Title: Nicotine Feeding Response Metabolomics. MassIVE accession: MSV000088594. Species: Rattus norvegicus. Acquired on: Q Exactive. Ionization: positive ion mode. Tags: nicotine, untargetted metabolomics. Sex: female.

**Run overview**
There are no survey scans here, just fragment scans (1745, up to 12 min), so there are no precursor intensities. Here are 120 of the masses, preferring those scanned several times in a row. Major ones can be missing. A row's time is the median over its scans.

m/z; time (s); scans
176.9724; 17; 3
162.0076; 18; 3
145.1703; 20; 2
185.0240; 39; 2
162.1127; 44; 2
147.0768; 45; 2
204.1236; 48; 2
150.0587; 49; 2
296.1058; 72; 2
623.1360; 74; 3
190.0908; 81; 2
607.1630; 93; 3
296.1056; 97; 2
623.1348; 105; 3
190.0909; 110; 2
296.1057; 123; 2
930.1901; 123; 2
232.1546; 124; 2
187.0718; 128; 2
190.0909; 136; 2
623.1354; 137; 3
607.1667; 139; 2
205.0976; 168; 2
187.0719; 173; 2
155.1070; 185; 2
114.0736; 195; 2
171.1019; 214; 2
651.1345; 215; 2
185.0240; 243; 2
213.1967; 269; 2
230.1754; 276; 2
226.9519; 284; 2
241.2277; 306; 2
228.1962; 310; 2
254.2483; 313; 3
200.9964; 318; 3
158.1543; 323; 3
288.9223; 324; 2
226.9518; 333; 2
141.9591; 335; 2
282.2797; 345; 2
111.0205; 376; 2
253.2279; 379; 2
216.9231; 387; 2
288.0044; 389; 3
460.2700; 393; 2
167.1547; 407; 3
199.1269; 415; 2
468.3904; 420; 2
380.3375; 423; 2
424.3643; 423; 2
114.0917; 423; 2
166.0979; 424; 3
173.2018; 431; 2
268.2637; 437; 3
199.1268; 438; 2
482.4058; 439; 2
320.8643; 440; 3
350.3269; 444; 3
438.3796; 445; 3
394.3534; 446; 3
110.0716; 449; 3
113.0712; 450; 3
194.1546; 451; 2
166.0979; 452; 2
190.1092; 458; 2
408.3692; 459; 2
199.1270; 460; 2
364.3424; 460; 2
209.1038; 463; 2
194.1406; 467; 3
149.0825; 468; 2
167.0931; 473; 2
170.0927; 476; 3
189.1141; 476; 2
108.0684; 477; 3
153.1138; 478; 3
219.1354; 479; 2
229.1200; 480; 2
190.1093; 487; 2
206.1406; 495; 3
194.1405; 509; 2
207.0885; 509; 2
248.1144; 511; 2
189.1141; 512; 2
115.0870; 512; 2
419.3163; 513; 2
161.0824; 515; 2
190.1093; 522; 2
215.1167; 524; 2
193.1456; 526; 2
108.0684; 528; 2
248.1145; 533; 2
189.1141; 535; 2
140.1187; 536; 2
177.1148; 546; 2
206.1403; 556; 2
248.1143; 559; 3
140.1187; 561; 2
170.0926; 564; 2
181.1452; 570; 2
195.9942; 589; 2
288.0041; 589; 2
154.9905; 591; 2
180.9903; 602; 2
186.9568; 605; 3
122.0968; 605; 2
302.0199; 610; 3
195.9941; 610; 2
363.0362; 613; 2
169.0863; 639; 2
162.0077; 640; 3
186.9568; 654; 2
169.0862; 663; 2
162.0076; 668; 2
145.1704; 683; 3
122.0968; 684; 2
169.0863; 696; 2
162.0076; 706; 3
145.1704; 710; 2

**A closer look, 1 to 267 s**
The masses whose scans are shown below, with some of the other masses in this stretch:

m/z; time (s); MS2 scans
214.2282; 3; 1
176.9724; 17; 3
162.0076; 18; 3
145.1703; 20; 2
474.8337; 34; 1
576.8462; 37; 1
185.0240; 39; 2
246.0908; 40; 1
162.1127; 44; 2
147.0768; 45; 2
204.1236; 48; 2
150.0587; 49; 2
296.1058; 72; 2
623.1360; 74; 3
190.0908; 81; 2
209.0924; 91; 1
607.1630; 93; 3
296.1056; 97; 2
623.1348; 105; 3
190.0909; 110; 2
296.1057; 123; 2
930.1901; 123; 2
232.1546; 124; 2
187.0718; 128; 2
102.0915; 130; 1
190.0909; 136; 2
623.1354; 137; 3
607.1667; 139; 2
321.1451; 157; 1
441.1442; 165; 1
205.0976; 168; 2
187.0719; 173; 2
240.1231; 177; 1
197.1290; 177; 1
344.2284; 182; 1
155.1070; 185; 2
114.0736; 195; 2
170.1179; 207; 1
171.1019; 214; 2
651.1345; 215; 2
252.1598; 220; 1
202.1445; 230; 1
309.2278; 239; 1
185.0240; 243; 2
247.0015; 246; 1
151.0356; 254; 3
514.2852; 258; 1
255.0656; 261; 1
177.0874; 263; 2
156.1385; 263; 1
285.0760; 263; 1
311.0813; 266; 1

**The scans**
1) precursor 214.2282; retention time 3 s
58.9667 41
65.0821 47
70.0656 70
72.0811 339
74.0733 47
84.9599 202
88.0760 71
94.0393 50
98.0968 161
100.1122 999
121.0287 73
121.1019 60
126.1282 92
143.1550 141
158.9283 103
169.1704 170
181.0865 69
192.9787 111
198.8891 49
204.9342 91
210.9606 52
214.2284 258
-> Likely formula C12H27N3 ([M+H]+, ion C12H28N3+). Likely class: Organonitrogen compounds.
Peak formulas, by exact mass:
  m/z 70.0656 C4H8N+
  m/z 72.0811 C4H10N+
  m/z 98.0968 C6H12N+
  m/z 100.1122 C6H14N+
  m/z 126.1282 C8H16N+ (loss of C4H12N2)
  m/z 143.1550 C8H19N2+ (loss of C4H9N)
  m/z 169.1704 C10H21N2+ (loss of C2H7N)
  m/z 214.2284 precursor

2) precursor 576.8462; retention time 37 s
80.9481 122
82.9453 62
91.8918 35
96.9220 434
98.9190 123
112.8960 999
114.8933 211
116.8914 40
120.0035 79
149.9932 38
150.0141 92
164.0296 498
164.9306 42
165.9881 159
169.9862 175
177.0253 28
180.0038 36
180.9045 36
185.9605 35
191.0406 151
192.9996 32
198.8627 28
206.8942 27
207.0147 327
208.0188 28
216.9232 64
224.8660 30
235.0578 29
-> Likely inorganic or metal-containing ion.

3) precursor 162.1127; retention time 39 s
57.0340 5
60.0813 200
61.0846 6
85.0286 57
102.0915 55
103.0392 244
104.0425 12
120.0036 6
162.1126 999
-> Composition C7H16NO3+; not identified further.
Peak formulas, by exact mass:
  m/z 60.0813 C3H10N+
  m/z 85.0286 C4H5O2+
  m/z 102.0915 C5H12NO+ (loss of C2H4O2)
  m/z 103.0392 C4H7O3+ (loss of C3H9N)
  m/z 162.1126 precursor

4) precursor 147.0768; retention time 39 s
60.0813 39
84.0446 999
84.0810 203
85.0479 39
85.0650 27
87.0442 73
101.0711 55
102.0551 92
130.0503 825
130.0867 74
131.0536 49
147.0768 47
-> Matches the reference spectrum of Glutamine. Formula C5H10N2O3, ion [M+H]+, structure N=C(O)CCC(N)C(=O)O.
Peak formulas, by exact mass:
  m/z 84.0446 C4H6NO+ (loss of CH5NO2)
  m/z 101.0711 C4H9N2O+ (loss of CH2O2)
  m/z 102.0551 C4H8NO2+ (loss of CH3NO)
  m/z 130.0503 C5H8NO3+ (loss of NH3)
  m/z 147.0768 precursor

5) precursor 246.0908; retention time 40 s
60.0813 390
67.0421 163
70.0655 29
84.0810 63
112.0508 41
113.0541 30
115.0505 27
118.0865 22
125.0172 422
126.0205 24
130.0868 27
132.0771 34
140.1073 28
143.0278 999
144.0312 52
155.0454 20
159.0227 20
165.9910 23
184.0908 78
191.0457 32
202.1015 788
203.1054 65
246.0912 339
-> Likely formula C9H16N3O3S ([M]+, ion C9H16N3O3S+).
Peak formulas, by exact mass:
  m/z 60.0813 C3H10N+
  m/z 84.0810 C5H10N+
  m/z 112.0508 C4H6N3O+
  m/z 125.0172 C5H5N2S+
  m/z 143.0278 C5H7N2OS+
  m/z 184.0908 C8H14N3S+ (loss of CH2O3)
  m/z 202.1015 C8H16N3OS+ (loss of CO2)
  m/z 246.0912 precursor

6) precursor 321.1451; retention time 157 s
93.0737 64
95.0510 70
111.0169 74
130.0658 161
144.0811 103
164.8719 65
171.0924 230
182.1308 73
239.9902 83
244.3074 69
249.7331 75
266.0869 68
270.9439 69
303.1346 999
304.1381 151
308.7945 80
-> Composition C16H21N2O5+; not identified further.
Peak formulas, by exact mass:
  m/z 130.0658 C9H8N+
  m/z 144.0811 C10H10N+
  m/z 171.0924 C11H11N2+
  m/z 303.1346 C16H19N2O4+ (loss of H2O)

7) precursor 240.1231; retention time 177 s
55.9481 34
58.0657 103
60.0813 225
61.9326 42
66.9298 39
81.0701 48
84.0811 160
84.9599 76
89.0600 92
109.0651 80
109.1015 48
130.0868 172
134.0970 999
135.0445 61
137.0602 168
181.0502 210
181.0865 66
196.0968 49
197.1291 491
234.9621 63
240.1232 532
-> Best ion formula, uncertain: C12H18NO4+.
Peak formulas, by exact mass:
  m/z 58.0657 C3H8N+
  m/z 60.0813 C3H10N+
  m/z 81.0701 C6H9+
  m/z 84.0811 C5H10N+
  m/z 89.0600 C4H9O2+
  m/z 109.0651 C7H9O+
  m/z 109.1015 C8H13+
  m/z 130.0868 C6H12NO2+
  m/z 134.0970 C9H12N+
  m/z 135.0445 C8H7O2+
  m/z 137.0602 C8H9O2+
  m/z 181.0502 C9H9O4+ (loss of C3H9N)
  m/z 181.0865 C10H13O3+ (loss of C2H5NO)
  m/z 196.0968 C10H14NO3+ (loss of C2H4O)
  m/z 240.1232 precursor

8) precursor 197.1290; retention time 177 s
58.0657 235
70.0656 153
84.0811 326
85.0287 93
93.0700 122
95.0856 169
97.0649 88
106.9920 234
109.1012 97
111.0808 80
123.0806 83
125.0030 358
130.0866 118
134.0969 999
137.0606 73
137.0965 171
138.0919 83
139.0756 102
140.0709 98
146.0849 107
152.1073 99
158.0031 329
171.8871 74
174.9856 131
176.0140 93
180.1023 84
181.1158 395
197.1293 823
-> Best ion formula, uncertain: C10H17N2O2+.
Peak formulas, by exact mass:
  m/z 58.0657 C3H8N+
  m/z 70.0656 C4H8N+
  m/z 84.0811 C5H10N+
  m/z 85.0287 C4H5O2+
  m/z 93.0700 C7H9+
  m/z 95.0856 C7H11+
  m/z 97.0649 C6H9O+
  m/z 109.1012 C8H13+ (loss of C2H4N2O2)
  m/z 111.0808 C7H11O+ (loss of C3H6N2O)
  m/z 123.0806 C8H11O+ (loss of C2H6N2O)
  m/z 130.0866 C6H12NO2+ (loss of C4H5N)
  m/z 134.0969 C9H12N+ (loss of CH5NO2)
  m/z 137.0606 C8H9O2+ (loss of C2H8N2)
  m/z 137.0965 C9H13O+ (loss of CH4N2O)
  m/z 138.0919 C8H12NO+ (loss of C2H5NO)
  m/z 139.0756 C8H11O2+ (loss of C2H6N2)
  m/z 140.0709 C7H10NO2+ (loss of C3H7N)
  m/z 146.0849 C9H10N2+•
  m/z 152.1073 C9H14NO+ (loss of CH3NO)
  m/z 180.1023 C10H14NO2+ (loss of NH3)
  m/z 197.1293 precursor

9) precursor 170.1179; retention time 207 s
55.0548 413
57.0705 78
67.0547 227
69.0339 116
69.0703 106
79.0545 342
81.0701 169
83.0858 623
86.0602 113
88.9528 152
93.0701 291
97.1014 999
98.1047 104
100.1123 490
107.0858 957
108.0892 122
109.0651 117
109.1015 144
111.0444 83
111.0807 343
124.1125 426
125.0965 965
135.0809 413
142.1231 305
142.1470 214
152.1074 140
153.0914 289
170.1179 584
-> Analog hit: Azelaic acid | O=C(O)CCCCCCCC(=O)O | [M+H-H2O]+ | delta -0.9840 | +HN -O. Ion formula C9H16NO2+. The link is tentative.
Peak formulas, by exact mass:
  m/z 55.0548 C4H7+
  m/z 67.0547 C5H7+
  m/z 69.0339 C4H5O+
  m/z 69.0703 C5H9+
  m/z 79.0545 C6H7+ (loss of C3H9NO2)
  m/z 81.0701 C6H9+ (loss of C3H7NO2)
  m/z 83.0858 C6H11+ (loss of C3H5NO2)
  m/z 93.0701 C7H9+ (loss of C2H7NO2)
  m/z 97.1014 C7H13+ (loss of C2H3NO2)
  m/z 100.1123 C6H14N+ (loss of C3H2O2)
  m/z 107.0858 C8H11+ (loss of CH5NO2)
  m/z 109.0651 C7H9O+ (loss of C2H7NO)
  m/z 111.0807 C7H11O+ (loss of C2H5NO)
  m/z 124.1125 C8H14N+ (loss of CH2O2)
  m/z 125.0965 C8H13O+ (loss of CH3NO)
  m/z 135.0809 C9H11O+ (loss of H2O + NH3)
  m/z 152.1074 C9H14NO+ (loss of H2O)
  m/z 153.0914 C9H13O2+ (loss of NH3)
  m/z 170.1179 precursor

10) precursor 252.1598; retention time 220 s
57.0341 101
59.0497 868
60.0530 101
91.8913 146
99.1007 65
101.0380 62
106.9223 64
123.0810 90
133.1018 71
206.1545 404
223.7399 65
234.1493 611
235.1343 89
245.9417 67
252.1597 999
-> Composition C14H22NO3+; not identified further.
Peak formulas, by exact mass:
  m/z 57.0341 C3H5O+
  m/z 59.0497 C3H7O+
  m/z 101.0380 C8H5+
  m/z 123.0810 C8H11O+
  m/z 133.1018 C10H13+
  m/z 206.1545 C13H20NO+ (loss of CH2O2)
  m/z 234.1493 C14H20NO2+ (loss of H2O)
  m/z 235.1343 C14H19O3+ (loss of NH3)
  m/z 252.1597 precursor

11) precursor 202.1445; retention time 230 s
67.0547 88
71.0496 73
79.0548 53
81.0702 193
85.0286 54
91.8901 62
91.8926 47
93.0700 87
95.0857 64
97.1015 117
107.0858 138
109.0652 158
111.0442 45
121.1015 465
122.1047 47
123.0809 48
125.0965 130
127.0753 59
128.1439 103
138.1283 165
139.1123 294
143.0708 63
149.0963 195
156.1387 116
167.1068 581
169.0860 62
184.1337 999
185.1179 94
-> Composition C10H20NO3+; not identified further.
Peak formulas, by exact mass:
  m/z 67.0547 C5H7+
  m/z 71.0496 C4H7O+
  m/z 79.0548 C6H7+
  m/z 81.0702 C6H9+
  m/z 85.0286 C4H5O2+
  m/z 93.0700 C7H9+
  m/z 95.0857 C7H11+
  m/z 97.1015 C7H13+
  m/z 107.0858 C8H11+
  m/z 109.0652 C7H9O+
  m/z 111.0442 C6H7O2+
  m/z 121.1015 C9H13+
  m/z 123.0809 C8H11O+
  m/z 125.0965 C8H13O+ (loss of C2H7NO2)
  m/z 127.0753 C7H11O2+ (loss of C3H9NO)
  m/z 128.1439 C8H18N+ (loss of C2H2O3)
  m/z 138.1283 C9H16N+ (loss of CH2O2 + H2O)
  m/z 139.1123 C9H15O+ (loss of CH5NO2)
  m/z 143.0708 C7H11O3+ (loss of C3H9N)
  m/z 149.0963 C10H13O+ (loss of 2 H2O + NH3)
  m/z 156.1387 C9H18NO+ (loss of CH2O2)
  m/z 167.1068 C10H15O2+ (loss of H2O + NH3)
  m/z 184.1337 C10H18NO2+ (loss of H2O)
  m/z 185.1179 C10H17O3+ (loss of NH3)

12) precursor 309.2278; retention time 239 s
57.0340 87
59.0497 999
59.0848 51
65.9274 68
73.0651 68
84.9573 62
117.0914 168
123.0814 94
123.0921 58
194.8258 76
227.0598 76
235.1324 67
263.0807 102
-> Likely formula C15H32O6 ([M+H]+, ion C15H33O6+).
Structure candidates for C15H32O6 [M+H]+, most likely first:
  PPG (5), CC(O)COC(C)COC(C)COC(C)COC(C)CO: 28%
  CC(O)COCC(C)OC(C)COCC(C)OC(C)CO: 8%
  CC(O)COC(C)COCC(C)OCC(C)OCC(C)O: 4%
  OCCCOCCCOCCCOCCCOCCCO: 3%
  something else: 57%
Peak formulas, by exact mass:
  m/z 57.0340 C3H5O+
  m/z 59.0497 C3H7O+
  m/z 59.0848 C4H11+
  m/z 73.0651 C4H9O+
  m/z 117.0914 C6H13O2+
  m/z 123.0814 C8H11O+

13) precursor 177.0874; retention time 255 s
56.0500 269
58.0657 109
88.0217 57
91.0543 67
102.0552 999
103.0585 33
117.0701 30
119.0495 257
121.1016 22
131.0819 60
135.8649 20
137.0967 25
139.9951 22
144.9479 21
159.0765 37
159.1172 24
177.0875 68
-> Composition C6H13N2O4+; not identified further. Another ion of the same compound would help confirm this.
Peak formulas, by exact mass:
  m/z 56.0500 C3H6N+
  m/z 58.0657 C3H8N+
  m/z 102.0552 C4H8NO2+ (loss of C2H5NO2)
  m/z 131.0819 C5H11N2O2+ (loss of CH2O2)
  m/z 177.0875 precursor

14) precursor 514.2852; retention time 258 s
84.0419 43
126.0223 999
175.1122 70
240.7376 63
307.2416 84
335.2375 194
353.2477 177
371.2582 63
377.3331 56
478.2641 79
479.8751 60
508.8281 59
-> Likely formula C26H43NO7S ([M+H]+, ion C26H44NO7S+).
Structure candidates for C26H43NO7S [M+H]+, most likely first:
  CC(CCC(=O)NCCS(=O)(=O)O)C1CCC2C3C(=O)C(O)C4CC(O)CCC4(C)C3CCC12C (in silico): 11%
  7-oxo-taurodeoxycholate, CC(CCC(=O)NCCS(=O)(=O)O)C1CCC2C3C(=O)CC4CC(O)CCC4(C)C3CC(O)C12C: 6%
  something else: 83%
Peak formulas, by exact mass:
  m/z 126.0223 C2H8NO3S+
  m/z 175.1122 C12H15O+
  m/z 335.2375 C24H31O+
  m/z 353.2477 C24H33O2+
  m/z 371.2582 C24H35O3+
  m/z 478.2641 C26H40NO5S+ (loss of 2 H2O)

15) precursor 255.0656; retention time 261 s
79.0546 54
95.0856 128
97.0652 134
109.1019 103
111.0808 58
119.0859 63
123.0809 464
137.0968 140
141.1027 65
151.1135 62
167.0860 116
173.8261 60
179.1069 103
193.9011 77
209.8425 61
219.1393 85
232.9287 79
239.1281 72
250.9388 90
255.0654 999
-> Composition C15H11O4+; not identified further. A better scan would help confirm this.

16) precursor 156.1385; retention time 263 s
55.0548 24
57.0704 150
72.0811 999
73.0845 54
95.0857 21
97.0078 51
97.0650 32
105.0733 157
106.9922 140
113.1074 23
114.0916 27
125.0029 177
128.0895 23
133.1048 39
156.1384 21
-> Likely formula C9H17NO ([M+H]+, ion C9H18NO+).
Peak formulas, by exact mass:
  m/z 57.0704 C4H9+ (loss of C5H9NO)
  m/z 72.0811 C4H10N+ (loss of C5H8O)
  m/z 156.1384 precursor

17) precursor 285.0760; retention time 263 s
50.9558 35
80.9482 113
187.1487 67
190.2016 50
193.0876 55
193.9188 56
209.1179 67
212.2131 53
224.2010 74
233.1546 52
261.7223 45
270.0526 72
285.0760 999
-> Best ion formula, uncertain: C16H13O5+. A better scan would help confirm this.

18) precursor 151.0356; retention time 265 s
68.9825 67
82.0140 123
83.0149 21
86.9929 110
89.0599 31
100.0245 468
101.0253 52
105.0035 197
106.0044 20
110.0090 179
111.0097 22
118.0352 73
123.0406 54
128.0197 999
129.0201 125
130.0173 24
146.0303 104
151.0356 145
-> Probably not a sample metabolite as such: magnesium adduct ion, MgC5H7N2O2+.

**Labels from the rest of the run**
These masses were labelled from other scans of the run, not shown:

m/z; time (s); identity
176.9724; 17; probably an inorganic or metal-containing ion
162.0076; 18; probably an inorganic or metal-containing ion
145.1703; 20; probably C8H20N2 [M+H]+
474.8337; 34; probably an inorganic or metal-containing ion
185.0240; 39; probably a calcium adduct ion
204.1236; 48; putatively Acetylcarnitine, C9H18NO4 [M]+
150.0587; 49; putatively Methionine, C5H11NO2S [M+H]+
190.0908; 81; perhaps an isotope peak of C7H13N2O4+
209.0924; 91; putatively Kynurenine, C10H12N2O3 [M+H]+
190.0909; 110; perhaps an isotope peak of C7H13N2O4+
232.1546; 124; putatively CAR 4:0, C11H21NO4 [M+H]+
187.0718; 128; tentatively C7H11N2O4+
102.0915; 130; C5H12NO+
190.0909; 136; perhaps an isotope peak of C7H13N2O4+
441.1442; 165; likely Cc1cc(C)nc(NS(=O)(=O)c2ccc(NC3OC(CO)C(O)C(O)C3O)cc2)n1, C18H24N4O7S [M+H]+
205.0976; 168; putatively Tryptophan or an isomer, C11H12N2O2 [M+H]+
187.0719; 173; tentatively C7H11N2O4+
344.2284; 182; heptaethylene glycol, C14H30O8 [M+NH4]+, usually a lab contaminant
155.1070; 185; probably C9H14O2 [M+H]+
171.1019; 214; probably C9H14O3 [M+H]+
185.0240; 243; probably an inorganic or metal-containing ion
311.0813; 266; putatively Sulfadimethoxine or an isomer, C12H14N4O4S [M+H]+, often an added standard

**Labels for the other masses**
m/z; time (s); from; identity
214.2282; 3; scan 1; probably C12H27N3 [M+H]+
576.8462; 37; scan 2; probably an inorganic or metal-containing ion
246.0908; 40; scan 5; probably C9H16N3O3S [M]+
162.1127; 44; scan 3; C7H16NO3+
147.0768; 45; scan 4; putatively Glutamine, C5H10N2O3 [M+H]+
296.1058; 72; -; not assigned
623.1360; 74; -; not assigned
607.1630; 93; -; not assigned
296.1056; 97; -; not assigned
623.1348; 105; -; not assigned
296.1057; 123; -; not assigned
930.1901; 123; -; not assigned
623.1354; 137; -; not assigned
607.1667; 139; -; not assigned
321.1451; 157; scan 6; C16H21N2O5+
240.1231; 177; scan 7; tentatively C12H18NO4+
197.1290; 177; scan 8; tentatively C10H17N2O2+
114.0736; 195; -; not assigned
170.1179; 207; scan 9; C9H16NO2+
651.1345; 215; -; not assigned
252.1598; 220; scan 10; C14H22NO3+
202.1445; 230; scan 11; C10H20NO3+
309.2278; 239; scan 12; probably C15H32O6 [M+H]+
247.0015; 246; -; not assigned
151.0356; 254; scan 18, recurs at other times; probably a magnesium adduct ion (perhaps background, or a peak's tail)
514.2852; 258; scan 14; probably C26H43NO7S [M+H]+
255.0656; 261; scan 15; probably C15H11O4+
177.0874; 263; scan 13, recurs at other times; probably C6H13N2O4+ (perhaps background, or a peak's tail)
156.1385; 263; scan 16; probably C9H17NO [M+H]+
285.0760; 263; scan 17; tentatively C16H13O5+